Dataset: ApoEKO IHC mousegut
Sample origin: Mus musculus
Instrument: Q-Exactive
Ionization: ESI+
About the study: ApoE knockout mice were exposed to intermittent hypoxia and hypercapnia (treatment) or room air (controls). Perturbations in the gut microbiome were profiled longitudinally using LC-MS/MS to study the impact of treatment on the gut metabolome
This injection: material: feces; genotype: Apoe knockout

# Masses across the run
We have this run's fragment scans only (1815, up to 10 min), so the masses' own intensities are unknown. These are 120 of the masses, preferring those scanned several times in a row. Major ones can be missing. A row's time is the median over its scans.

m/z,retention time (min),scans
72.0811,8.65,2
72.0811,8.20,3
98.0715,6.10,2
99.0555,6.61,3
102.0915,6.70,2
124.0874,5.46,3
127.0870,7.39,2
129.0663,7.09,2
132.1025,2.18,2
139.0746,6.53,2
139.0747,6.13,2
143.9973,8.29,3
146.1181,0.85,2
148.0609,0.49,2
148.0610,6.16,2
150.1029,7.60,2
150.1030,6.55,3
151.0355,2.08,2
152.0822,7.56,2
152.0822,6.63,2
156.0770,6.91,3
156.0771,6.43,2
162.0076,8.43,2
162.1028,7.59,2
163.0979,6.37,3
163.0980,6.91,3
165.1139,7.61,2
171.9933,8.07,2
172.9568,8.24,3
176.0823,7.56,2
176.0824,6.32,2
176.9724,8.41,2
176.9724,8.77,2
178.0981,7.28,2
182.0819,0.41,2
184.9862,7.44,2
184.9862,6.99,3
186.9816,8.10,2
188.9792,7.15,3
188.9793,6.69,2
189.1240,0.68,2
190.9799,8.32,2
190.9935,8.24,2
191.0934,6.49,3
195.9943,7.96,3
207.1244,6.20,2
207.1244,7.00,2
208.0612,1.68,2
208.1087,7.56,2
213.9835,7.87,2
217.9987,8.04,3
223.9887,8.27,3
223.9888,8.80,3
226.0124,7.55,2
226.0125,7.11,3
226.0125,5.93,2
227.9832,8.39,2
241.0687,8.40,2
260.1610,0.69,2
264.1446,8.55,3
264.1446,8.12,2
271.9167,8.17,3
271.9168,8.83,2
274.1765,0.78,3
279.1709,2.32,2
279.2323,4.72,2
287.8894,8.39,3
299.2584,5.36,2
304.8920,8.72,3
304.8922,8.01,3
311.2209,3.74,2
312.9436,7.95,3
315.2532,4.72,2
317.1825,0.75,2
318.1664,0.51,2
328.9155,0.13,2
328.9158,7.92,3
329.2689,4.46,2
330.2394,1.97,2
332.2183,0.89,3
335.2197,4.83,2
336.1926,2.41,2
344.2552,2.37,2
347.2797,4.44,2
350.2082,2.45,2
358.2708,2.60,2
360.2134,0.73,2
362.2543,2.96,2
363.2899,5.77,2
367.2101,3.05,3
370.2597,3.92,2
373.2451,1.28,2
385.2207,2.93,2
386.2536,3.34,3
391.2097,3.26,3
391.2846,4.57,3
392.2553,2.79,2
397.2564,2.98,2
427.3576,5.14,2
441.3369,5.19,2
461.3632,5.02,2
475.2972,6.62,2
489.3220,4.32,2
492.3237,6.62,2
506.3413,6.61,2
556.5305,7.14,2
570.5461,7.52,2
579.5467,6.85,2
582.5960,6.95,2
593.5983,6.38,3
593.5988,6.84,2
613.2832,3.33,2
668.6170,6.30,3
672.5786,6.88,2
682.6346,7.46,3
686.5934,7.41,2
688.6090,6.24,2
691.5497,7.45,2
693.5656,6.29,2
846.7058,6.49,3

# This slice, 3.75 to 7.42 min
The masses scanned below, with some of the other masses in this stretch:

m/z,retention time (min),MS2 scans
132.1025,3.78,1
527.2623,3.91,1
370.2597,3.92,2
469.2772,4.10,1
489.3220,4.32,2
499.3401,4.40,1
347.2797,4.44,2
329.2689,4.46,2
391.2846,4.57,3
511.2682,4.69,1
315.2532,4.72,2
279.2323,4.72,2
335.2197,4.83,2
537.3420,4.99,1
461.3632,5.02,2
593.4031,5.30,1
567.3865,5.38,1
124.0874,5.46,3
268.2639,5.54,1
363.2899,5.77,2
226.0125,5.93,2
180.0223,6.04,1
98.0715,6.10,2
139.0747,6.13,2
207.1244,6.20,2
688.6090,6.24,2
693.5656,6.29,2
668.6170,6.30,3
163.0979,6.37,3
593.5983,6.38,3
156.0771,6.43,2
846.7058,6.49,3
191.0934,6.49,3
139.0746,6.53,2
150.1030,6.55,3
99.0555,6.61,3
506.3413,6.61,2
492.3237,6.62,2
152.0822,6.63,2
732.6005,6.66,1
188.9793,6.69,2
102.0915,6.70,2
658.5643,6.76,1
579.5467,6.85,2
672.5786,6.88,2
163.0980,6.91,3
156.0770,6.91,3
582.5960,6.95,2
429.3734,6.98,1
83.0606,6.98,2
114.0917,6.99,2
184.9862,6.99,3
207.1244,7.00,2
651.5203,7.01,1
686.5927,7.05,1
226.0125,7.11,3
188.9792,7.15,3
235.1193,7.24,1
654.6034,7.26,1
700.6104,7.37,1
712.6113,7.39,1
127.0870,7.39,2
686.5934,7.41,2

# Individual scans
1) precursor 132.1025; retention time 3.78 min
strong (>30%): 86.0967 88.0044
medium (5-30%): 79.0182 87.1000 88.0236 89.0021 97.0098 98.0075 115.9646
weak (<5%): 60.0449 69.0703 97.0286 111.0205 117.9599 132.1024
Ion C6H14NO2+, likely [M+H]+ of C6H13NO2; structure open. Some main peaks are unassigned, so the spectrum may be mixed.

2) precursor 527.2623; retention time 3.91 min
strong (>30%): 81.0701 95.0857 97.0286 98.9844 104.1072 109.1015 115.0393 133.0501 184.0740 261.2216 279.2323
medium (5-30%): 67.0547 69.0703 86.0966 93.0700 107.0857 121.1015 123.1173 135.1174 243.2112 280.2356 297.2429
Low-mass fragments fit 135.1174 C10H15+, 133.0501 C5H9O4+, 123.1173 C9H15+, 121.1015 C9H13+, 115.0393 C5H7O3+, 109.1015 C8H13+, 107.0857 C8H11+, 104.1072 C5H14NO+, 97.0286 C5H5O2+, 95.0857 C7H11+, 93.0700 C7H9+, 86.0966 C5H12N+, 81.0701 C6H9+, 69.0703 C5H9+, 67.0547 C5H7+. Often a marker: 104.1072 (choline); isomers are possible.

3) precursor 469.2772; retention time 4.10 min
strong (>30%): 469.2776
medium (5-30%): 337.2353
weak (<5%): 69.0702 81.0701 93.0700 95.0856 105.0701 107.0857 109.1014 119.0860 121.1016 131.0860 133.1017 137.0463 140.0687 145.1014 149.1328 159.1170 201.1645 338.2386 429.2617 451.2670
Precursor loses H2O to 451.2670, C5H8O4 to 337.2353. Low-mass fragments fit 159.1170 C12H15+, 149.1328 C11H17+, 145.1014 C11H13+, 137.0463 C5H5N4O+, 133.1017 C10H13+, 131.0860 C10H11+, 121.1016 C9H13+, 119.0860 C9H11+, 109.1014 C8H13+, 107.0857 C8H11+, 105.0701 C8H9+, 95.0856 C7H11+, 93.0700 C7H9+, 81.0701 C6H9+, 69.0702 C5H9+.

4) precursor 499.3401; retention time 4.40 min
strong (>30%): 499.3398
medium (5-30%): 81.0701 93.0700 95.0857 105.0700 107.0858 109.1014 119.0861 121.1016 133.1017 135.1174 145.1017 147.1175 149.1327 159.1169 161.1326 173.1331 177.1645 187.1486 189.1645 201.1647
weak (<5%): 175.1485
Low-mass fragments fit 173.1331 C13H17+, 161.1326 C12H17+, 159.1169 C12H15+, 149.1327 C11H17+, 147.1175 C11H15+, 145.1017 C11H13+, 135.1174 C10H15+, 133.1017 C10H13+, 121.1016 C9H13+, 119.0861 C9H11+, 109.1014 C8H13+, 107.0858 C8H11+, 105.0700 C8H9+, 95.0857 C7H11+, 93.0700 C7H9+, 81.0701 C6H9+.

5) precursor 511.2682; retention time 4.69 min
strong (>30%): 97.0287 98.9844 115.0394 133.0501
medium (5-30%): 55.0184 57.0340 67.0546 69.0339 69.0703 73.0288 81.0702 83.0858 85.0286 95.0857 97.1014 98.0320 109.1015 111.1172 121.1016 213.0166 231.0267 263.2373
Low-mass fragments fit 133.0501 C5H9O4+, 121.1016 C9H13+, 115.0394 C5H7O3+, 111.1172 C8H15+, 109.1015 C8H13+, 97.1014 C7H13+, 97.0287 C5H5O2+, 95.0857 C7H11+, 85.0286 C4H5O2+, 83.0858 C6H11+, 81.0702 C6H9+, 73.0288 C3H5O2+, 69.0703 C5H9+, 69.0339 C4H5O+, 67.0546 C5H7+, 57.0340 C3H5O+, 55.0184 C3H3O+. Tentative formulas, best first: C23H44O10P+, score 0.18.

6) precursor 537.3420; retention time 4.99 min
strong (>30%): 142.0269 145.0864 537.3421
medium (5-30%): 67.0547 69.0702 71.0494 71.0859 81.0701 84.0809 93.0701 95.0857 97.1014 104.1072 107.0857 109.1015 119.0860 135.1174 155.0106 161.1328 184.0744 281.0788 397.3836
Low-mass fragments fit 161.1328 C12H17+, 145.0864 C7H13O3+, 135.1174 C10H15+, 119.0860 C9H11+, 109.1015 C8H13+, 107.0857 C8H11+, 104.1072 C5H14NO+, 97.1014 C7H13+, 95.0857 C7H11+, 93.0701 C7H9+, 84.0809 C5H10N+, 81.0701 C6H9+, 71.0859 C5H11+, 71.0494 C4H7O+, 69.0702 C5H9+, 67.0547 C5H7+. Often a marker: 104.1072 (choline); isomers are possible.

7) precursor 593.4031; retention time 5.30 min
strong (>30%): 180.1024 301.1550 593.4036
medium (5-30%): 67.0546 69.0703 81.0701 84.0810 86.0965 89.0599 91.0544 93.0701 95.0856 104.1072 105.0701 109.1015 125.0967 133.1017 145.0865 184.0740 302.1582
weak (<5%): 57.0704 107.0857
Low-mass fragments fit 145.0865 C7H13O3+, 133.1017 C10H13+, 125.0967 C8H13O+, 109.1015 C8H13+, 107.0857 C8H11+, 105.0701 C8H9+, 104.1072 C5H14NO+, 95.0856 C7H11+, 93.0701 C7H9+, 91.0544 C7H7+, 89.0599 C4H9O2+, 86.0965 C5H12N+, 84.0810 C5H10N+, 81.0701 C6H9+, 69.0703 C5H9+, 67.0546 C5H7+, 57.0704 C4H9+.

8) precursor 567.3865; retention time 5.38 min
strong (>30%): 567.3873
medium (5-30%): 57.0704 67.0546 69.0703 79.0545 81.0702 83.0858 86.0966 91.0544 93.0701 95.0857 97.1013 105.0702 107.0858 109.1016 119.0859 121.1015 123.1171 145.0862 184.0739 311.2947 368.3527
Low-mass fragments fit 145.0862 C7H13O3+, 123.1171 C9H15+, 121.1015 C9H13+, 119.0859 C9H11+, 109.1016 C8H13+, 107.0858 C8H11+, 105.0702 C8H9+, 97.1013 C7H13+, 95.0857 C7H11+, 93.0701 C7H9+, 91.0544 C7H7+, 86.0966 C5H12N+, 83.0858 C6H11+, 81.0702 C6H9+, 79.0545 C6H7+, 69.0703 C5H9+, 67.0546 C5H7+, 57.0704 C4H9+. Often a marker: 91.0544 (benzyl or tropylium); isomers are possible. Tentative formulas, best first: C27H55N2O10+, score 0.20.

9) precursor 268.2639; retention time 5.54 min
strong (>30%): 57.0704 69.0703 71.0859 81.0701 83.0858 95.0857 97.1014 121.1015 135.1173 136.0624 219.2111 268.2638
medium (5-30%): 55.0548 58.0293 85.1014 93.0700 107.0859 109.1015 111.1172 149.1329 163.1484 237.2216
Tentative composition C17H34NO+. (p = 0.84).
Annotated peaks:
  m/z 55.0548 C4H7+
  m/z 57.0704 C4H9+
  m/z 58.0293 C2H4NO+
  m/z 69.0703 C5H9+ (C12H25NO lost)
  m/z 71.0859 C5H11+ (C12H23NO lost)
  m/z 81.0701 C6H9+ (C11H25NO lost)
  m/z 83.0858 C6H11+ (C11H23NO lost)
  m/z 85.1014 C6H13+ (C11H21NO lost)
  m/z 93.0700 C7H9+
  m/z 95.0857 C7H11+ (C10H23NO lost)
  m/z 97.1014 C7H13+ (C10H21NO lost)
  m/z 107.0859 C8H11+
  m/z 109.1015 C8H13+ (C9H21NO lost)
  m/z 111.1172 C8H15+ (C9H19NO lost)
  m/z 121.1015 C9H13+
  m/z 135.1173 C10H15+
  m/z 219.2111 C16H27+
  m/z 237.2216 C16H29O+ (CH5N lost)
  m/z 268.2638 C17H34NO+ (precursor)

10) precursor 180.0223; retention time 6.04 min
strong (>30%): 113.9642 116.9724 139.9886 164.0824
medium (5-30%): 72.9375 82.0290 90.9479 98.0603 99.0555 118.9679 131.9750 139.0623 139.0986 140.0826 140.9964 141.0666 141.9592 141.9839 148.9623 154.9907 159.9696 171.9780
Unknown.

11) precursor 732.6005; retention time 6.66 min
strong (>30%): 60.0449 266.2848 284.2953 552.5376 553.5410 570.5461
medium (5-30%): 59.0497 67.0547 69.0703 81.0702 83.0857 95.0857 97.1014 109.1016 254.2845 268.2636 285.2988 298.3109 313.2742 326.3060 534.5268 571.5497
[M+H]+ of HexCer 35:0;O3, C41H81NO9. (p = 0.95).
Annotated peaks:
  m/z 59.0497 C3H7O+
  m/z 60.0449 C2H6NO+
  m/z 67.0547 C5H7+
  m/z 69.0703 C5H9+
  m/z 81.0702 C6H9+
  m/z 83.0857 C6H11+
  m/z 95.0857 C7H11+
  m/z 97.1014 C7H13+
  m/z 109.1016 C8H13+
  m/z 254.2845 C17H36N+
  m/z 266.2848 C18H36N+
  m/z 268.2636 C17H34NO+
  m/z 284.2953 C18H38NO+
  m/z 298.3109 C19H40NO+
  m/z 313.2742 C19H37O3+
  m/z 326.3060 C20H40NO2+
  m/z 534.5268 C35H68NO2+ (C6H14O7 lost)
  m/z 552.5376 C35H70NO3+ (C6H12O6 lost)
  m/z 570.5461 C35H72NO4+ (C6H10O5 lost)

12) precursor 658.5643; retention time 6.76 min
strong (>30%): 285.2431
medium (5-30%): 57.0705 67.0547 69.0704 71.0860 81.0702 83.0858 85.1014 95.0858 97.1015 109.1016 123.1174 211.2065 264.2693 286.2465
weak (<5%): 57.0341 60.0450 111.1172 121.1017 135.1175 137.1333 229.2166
Ion C38H76NO7+, likely [M+NH4]+ of C38H72O7; structure open. (p = 0.77).
Annotated peaks:
  m/z 57.0341 C3H5O+
  m/z 57.0705 C4H9+
  m/z 67.0547 C5H7+
  m/z 69.0704 C5H9+
  m/z 71.0860 C5H11+
  m/z 81.0702 C6H9+
  m/z 83.0858 C6H11+
  m/z 85.1014 C6H13+
  m/z 95.0858 C7H11+
  m/z 97.1015 C7H13+
  m/z 109.1016 C8H13+
  m/z 111.1172 C8H15+
  m/z 121.1017 C9H13+
  m/z 123.1174 C9H15+
  m/z 135.1175 C10H15+
  m/z 211.2065 C14H27O+
  m/z 229.2166 C14H29O2+
  m/z 264.2693 C18H34N+
  m/z 285.2431 C17H33O3+

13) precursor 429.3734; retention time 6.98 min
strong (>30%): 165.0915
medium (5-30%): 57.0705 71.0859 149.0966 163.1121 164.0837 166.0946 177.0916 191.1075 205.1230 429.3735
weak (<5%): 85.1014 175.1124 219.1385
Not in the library, but it fragments like alpha-Tocopherol (Cc1c(C)c2c(c(C)c1O)CCC(C)(CCCC(C)CCCC(C)CCCC(C)C)O2) offset by -2.0157 = -H2. That gives C29H48O2 ([M+H]+). Reads as two fewer hydrogens (one more ring or double bond). The formula is firmer than the structure.
Annotated peaks:
  m/z 57.0705 C4H9+
  m/z 71.0859 C5H11+
  m/z 85.1014 C6H13+
  m/z 149.0966 C10H13O+
  m/z 163.1121 C11H15O+
  m/z 164.0837 C10H12O2+•
  m/z 165.0915 C10H13O2+
  m/z 175.1124 C12H15O+
  m/z 177.0916 C11H13O2+
  m/z 191.1075 C12H15O2+
  m/z 205.1230 C13H17O2+
  m/z 219.1385 C14H19O2+
  m/z 429.3735 C29H49O2+ (precursor)

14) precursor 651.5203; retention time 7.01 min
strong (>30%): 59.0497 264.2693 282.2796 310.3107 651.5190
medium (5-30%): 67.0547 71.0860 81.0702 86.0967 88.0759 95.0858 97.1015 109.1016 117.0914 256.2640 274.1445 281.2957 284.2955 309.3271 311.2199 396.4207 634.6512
Low-mass fragments fit 117.0914 C6H13O2+, 109.1016 C8H13+, 97.1015 C7H13+, 95.0858 C7H11+, 88.0759 C4H10NO+, 86.0967 C5H12N+, 81.0702 C6H9+, 71.0860 C5H11+, 67.0547 C5H7+, 59.0497 C3H7O+. Often a marker: 86.0967 (leucine or isoleucine immonium); isomers are possible.

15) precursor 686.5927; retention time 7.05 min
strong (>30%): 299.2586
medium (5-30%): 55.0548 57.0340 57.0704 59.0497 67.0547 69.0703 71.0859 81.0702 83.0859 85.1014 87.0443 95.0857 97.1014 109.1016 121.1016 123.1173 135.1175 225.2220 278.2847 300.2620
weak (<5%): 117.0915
Tentative formulas, best first: C40H80NO7+, score 0.85. Under C40H80NO7+: assigned product ions: 299.2586 C18H35O3+, 278.2847 C19H36N+, 225.2220 C15H29O+, 135.1175 C10H15+, 123.1173 C9H15+, 121.1016 C9H13+, 117.0915 C6H13O2+, 109.1016 C8H13+, 97.1014 C7H13+, 95.0857 C7H11+, 87.0443 C4H7O2+, 85.1014 C6H13+, 83.0859 C6H11+, 81.0702 C6H9+, 71.0859 C5H11+, 69.0703 C5H9+, 67.0547 C5H7+, 59.0497 C3H7O+, 57.0704 C4H9+, 57.0340 C3H5O+, 55.0548 C4H7+.

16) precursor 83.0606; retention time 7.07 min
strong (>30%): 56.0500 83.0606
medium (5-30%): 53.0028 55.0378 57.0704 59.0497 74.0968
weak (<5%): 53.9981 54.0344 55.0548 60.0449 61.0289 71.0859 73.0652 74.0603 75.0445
Ion C4H7N2+, likely [M+H]+ of C4H6N2; structure open.

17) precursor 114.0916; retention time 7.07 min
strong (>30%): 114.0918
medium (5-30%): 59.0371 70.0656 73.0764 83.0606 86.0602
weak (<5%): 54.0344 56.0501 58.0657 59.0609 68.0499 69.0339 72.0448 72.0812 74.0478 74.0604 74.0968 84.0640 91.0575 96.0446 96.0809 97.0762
Ion C6H12NO+, likely [M+H]+ of C6H11NO; structure open. (p = 0.76).
Chance of each structure for C6H11NO [M+H]+:
  Caprolactam, OC1=NCCCCC1, p=48%
  3-iminohexan-2-one, CCCC(=N)C(C)=O, p=6%
  other, p=46%
Annotated peaks:
  m/z 54.0344 C3H4N+ (C3H8O lost)
  m/z 56.0501 C3H6N+ (C3H6O lost)
  m/z 58.0657 C3H8N+ (C3H4O lost)
  m/z 68.0499 C4H6N+ (C2H6O lost)
  m/z 69.0339 C4H5O+ (C2H7N lost)
  m/z 70.0656 C4H8N+ (C2H4O lost)
  m/z 72.0448 C3H6NO+ (C3H6 lost)
  m/z 72.0812 C4H10N+ (C2H2O lost)
  m/z 74.0604 C3H8NO+ (C3H4 lost)
  m/z 86.0602 C4H8NO+ (C2H4 lost)
  m/z 96.0809 C6H10N+ (H2O lost)
  m/z 114.0918 C6H12NO+ (precursor)

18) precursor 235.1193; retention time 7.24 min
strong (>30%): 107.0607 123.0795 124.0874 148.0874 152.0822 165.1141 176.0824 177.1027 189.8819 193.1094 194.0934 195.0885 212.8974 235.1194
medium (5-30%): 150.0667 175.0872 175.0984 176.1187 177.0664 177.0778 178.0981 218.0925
Tentative composition C11H15N4O2+. (p = 0.50).
Annotated peaks:
  m/z 107.0607 C6H7N2+ (C5H8N2O2 lost)
  m/z 123.0795 C6H9N3+•
  m/z 124.0874 C6H10N3+ (C5H5NO2 lost)
  m/z 148.0874 C8H10N3+ (C3H5NO2 lost)
  m/z 150.0667 C7H8N3O+ (C4H7NO lost)
  m/z 152.0822 C7H10N3O+ (C4H5NO lost)
  m/z 165.1141 C8H13N4+ (C3H2O2 lost)
  m/z 175.0872 C10H11N2O+ (CH4N2O lost)
  m/z 175.0984 C9H11N4+ (C2H4O2 lost)
  m/z 176.0824 C9H10N3O+ (C2H5NO lost)
  m/z 176.1187 C10H14N3+ (CHNO2 lost)
  m/z 177.0664 C9H9N2O2+ (C2H6N2 lost)
  m/z 177.0778 C8H9N4O+ (C3H6O lost)
  m/z 177.1027 C10H13N2O+ (CH2N2O lost)
  m/z 178.0981 C9H12N3O+ (C2H3NO lost)
  m/z 193.1094 C9H13N4O+ (C2H2O lost)
  m/z 194.0934 C9H12N3O2+ (C2H3N lost)
  m/z 195.0885 C8H11N4O2+ (C3H4 lost)
  m/z 218.0925 C11H12N3O2+ (NH3 lost)
  m/z 235.1194 C11H15N4O2+ (precursor)

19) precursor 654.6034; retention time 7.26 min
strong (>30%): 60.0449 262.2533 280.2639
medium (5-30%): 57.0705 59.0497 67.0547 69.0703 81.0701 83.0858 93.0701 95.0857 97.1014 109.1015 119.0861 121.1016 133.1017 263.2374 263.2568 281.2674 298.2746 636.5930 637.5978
Ion formula C40H80NO5+; adduct and structure open. (p = 1.00).
Annotated peaks:
  m/z 57.0705 C4H9+
  m/z 59.0497 C3H7O+
  m/z 60.0449 C2H6NO+
  m/z 67.0547 C5H7+
  m/z 69.0703 C5H9+
  m/z 81.0701 C6H9+
  m/z 83.0858 C6H11+
  m/z 93.0701 C7H9+
  m/z 95.0857 C7H11+
  m/z 97.1014 C7H13+
  m/z 109.1015 C8H13+
  m/z 119.0861 C9H11+
  m/z 121.1016 C9H13+
  m/z 133.1017 C10H13+
  m/z 262.2533 C18H32N+
  m/z 263.2374 C18H31O+
  m/z 280.2639 C18H34NO+
  m/z 298.2746 C18H36NO2+
  m/z 636.5930 C40H78NO4+ (H2O lost)

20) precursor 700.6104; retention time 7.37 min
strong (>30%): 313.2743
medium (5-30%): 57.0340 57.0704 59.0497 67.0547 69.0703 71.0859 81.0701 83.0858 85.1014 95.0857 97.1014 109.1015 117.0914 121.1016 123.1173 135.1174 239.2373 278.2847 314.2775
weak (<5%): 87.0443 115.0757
Tentative composition C41H82NO7+. (p = 0.74).
Annotated peaks:
  m/z 57.0340 C3H5O+
  m/z 57.0704 C4H9+
  m/z 59.0497 C3H7O+
  m/z 67.0547 C5H7+
  m/z 69.0703 C5H9+
  m/z 71.0859 C5H11+
  m/z 81.0701 C6H9+
  m/z 83.0858 C6H11+
  m/z 85.1014 C6H13+
  m/z 87.0443 C4H7O2+
  m/z 95.0857 C7H11+
  m/z 97.1014 C7H13+
  m/z 109.1015 C8H13+
  m/z 115.0757 C6H11O2+
  m/z 117.0914 C6H13O2+
  m/z 121.1016 C9H13+
  m/z 123.1173 C9H15+
  m/z 135.1174 C10H15+
  m/z 239.2373 C16H31O+
  m/z 278.2847 C19H36N+
  m/z 313.2743 C19H37O3+

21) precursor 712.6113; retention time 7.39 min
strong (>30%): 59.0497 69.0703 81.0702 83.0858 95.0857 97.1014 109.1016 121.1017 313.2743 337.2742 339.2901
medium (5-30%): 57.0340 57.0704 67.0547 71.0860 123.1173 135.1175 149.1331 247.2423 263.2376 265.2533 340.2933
Ion C42H82NO7+, likely [M+NH4]+ of C42H78O7; structure open. (p = 0.76).
Chance of each structure for C42H78O7 [M+NH4]+:
  CCCCCCCCC=CCCCCCCCC(=O)OCC(CO)OC(CO)COC(=O)CCCCCCCC=CCCCCCCCC, p=7%
  CCCCCCCCC=CCCCCCCCC(=O)OCC(O)COCC(O)COC(=O)CCCCCCCC=CCCCCCCCC, p=6%
  other, p=87%
Annotated peaks:
  m/z 57.0340 C3H5O+
  m/z 57.0704 C4H9+
  m/z 59.0497 C3H7O+
  m/z 67.0547 C5H7+
  m/z 69.0703 C5H9+
  m/z 71.0860 C5H11+
  m/z 81.0702 C6H9+
  m/z 83.0858 C6H11+
  m/z 95.0857 C7H11+
  m/z 97.1014 C7H13+
  m/z 109.1016 C8H13+
  m/z 121.1017 C9H13+
  m/z 123.1173 C9H15+
  m/z 135.1175 C10H15+
  m/z 149.1331 C11H17+
  m/z 247.2423 C18H31+
  m/z 263.2376 C18H31O+
  m/z 265.2533 C18H33O+
  m/z 313.2743 C19H37O3+
  m/z 337.2742 C21H37O3+
  m/z 339.2901 C21H39O3+

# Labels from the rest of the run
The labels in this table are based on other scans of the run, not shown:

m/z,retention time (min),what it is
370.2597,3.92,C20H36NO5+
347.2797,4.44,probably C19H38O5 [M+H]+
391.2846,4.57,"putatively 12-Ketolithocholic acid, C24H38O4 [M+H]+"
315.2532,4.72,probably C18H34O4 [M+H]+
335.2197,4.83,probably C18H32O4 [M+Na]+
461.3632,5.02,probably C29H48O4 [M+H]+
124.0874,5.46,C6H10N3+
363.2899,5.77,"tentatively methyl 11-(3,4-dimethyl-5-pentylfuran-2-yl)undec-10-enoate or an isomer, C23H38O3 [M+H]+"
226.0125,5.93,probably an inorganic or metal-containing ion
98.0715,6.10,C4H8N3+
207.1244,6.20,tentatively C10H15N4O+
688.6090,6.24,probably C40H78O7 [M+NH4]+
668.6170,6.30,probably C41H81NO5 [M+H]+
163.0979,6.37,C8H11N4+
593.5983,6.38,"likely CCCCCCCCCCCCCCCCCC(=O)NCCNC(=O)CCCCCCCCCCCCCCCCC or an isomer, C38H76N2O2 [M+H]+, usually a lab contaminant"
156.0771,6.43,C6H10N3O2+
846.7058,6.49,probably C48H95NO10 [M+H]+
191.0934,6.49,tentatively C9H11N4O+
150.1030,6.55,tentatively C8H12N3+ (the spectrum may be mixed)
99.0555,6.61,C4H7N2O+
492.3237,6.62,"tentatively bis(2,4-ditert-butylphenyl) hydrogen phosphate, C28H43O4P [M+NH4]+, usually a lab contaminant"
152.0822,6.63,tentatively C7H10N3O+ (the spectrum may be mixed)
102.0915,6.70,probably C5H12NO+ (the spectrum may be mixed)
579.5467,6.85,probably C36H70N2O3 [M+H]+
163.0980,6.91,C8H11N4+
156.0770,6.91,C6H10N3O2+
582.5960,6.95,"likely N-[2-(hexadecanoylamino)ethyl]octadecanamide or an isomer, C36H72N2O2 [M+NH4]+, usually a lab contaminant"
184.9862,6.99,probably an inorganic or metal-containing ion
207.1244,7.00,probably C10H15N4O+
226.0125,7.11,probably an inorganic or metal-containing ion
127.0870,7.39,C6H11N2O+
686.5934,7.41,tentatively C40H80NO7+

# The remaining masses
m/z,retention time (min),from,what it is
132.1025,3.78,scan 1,probably C6H13NO2 [M+H]+ (the spectrum may be mixed)
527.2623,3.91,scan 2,unknown
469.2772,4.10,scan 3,unknown
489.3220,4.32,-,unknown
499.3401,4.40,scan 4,unknown
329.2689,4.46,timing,probably [M+H-H2O]+ of the molecule that gives 347.2797 (C19H38O5)
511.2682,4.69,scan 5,unknown
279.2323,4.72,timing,probably [M+H-2H2O]+ of the molecule that gives 315.2532 (C18H34O4)
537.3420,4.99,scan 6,unknown
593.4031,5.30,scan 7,unknown
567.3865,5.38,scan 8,unknown
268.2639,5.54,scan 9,tentatively C17H34NO+
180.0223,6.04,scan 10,unknown
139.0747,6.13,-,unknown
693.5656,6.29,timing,probably [M+Na]+ of the molecule that gives 688.6090 (C40H78O7)
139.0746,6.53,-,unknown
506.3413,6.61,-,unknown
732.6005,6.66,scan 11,"HexCer 35:0;O3, C41H81NO9 [M+H]+"
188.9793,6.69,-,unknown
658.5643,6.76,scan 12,probably C38H72O7 [M+NH4]+
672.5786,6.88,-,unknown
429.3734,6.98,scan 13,probably C29H48O2 [M+H]+
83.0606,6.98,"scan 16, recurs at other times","probably C4H6N2 [M+H]+ (perhaps background, or a peak's tail)"
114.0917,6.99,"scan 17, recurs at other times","probably C6H11NO [M+H]+ (perhaps background, or a peak's tail)"
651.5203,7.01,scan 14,unknown
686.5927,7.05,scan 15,unknown
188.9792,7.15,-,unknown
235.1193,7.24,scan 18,tentatively C11H15N4O2+
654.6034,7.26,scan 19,C40H80NO5+
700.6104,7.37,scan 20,tentatively C41H82NO7+
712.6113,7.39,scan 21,probably C42H78O7 [M+NH4]+

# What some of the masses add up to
- At 4.44 min, 2 masses probably come from one molecule, C19H38O5: 347.2797 [M+H]+ and 329.2689 [M+H-H2O]+.
- At 4.72 min, 2 masses probably come from one molecule, C18H34O4: 315.2532 [M+H]+ and 279.2323 [M+H-2H2O]+.
- At 6.24 min, 2 masses probably come from one molecule, C40H78O7: 688.6090 [M+NH4]+ and 693.5656 [M+Na]+.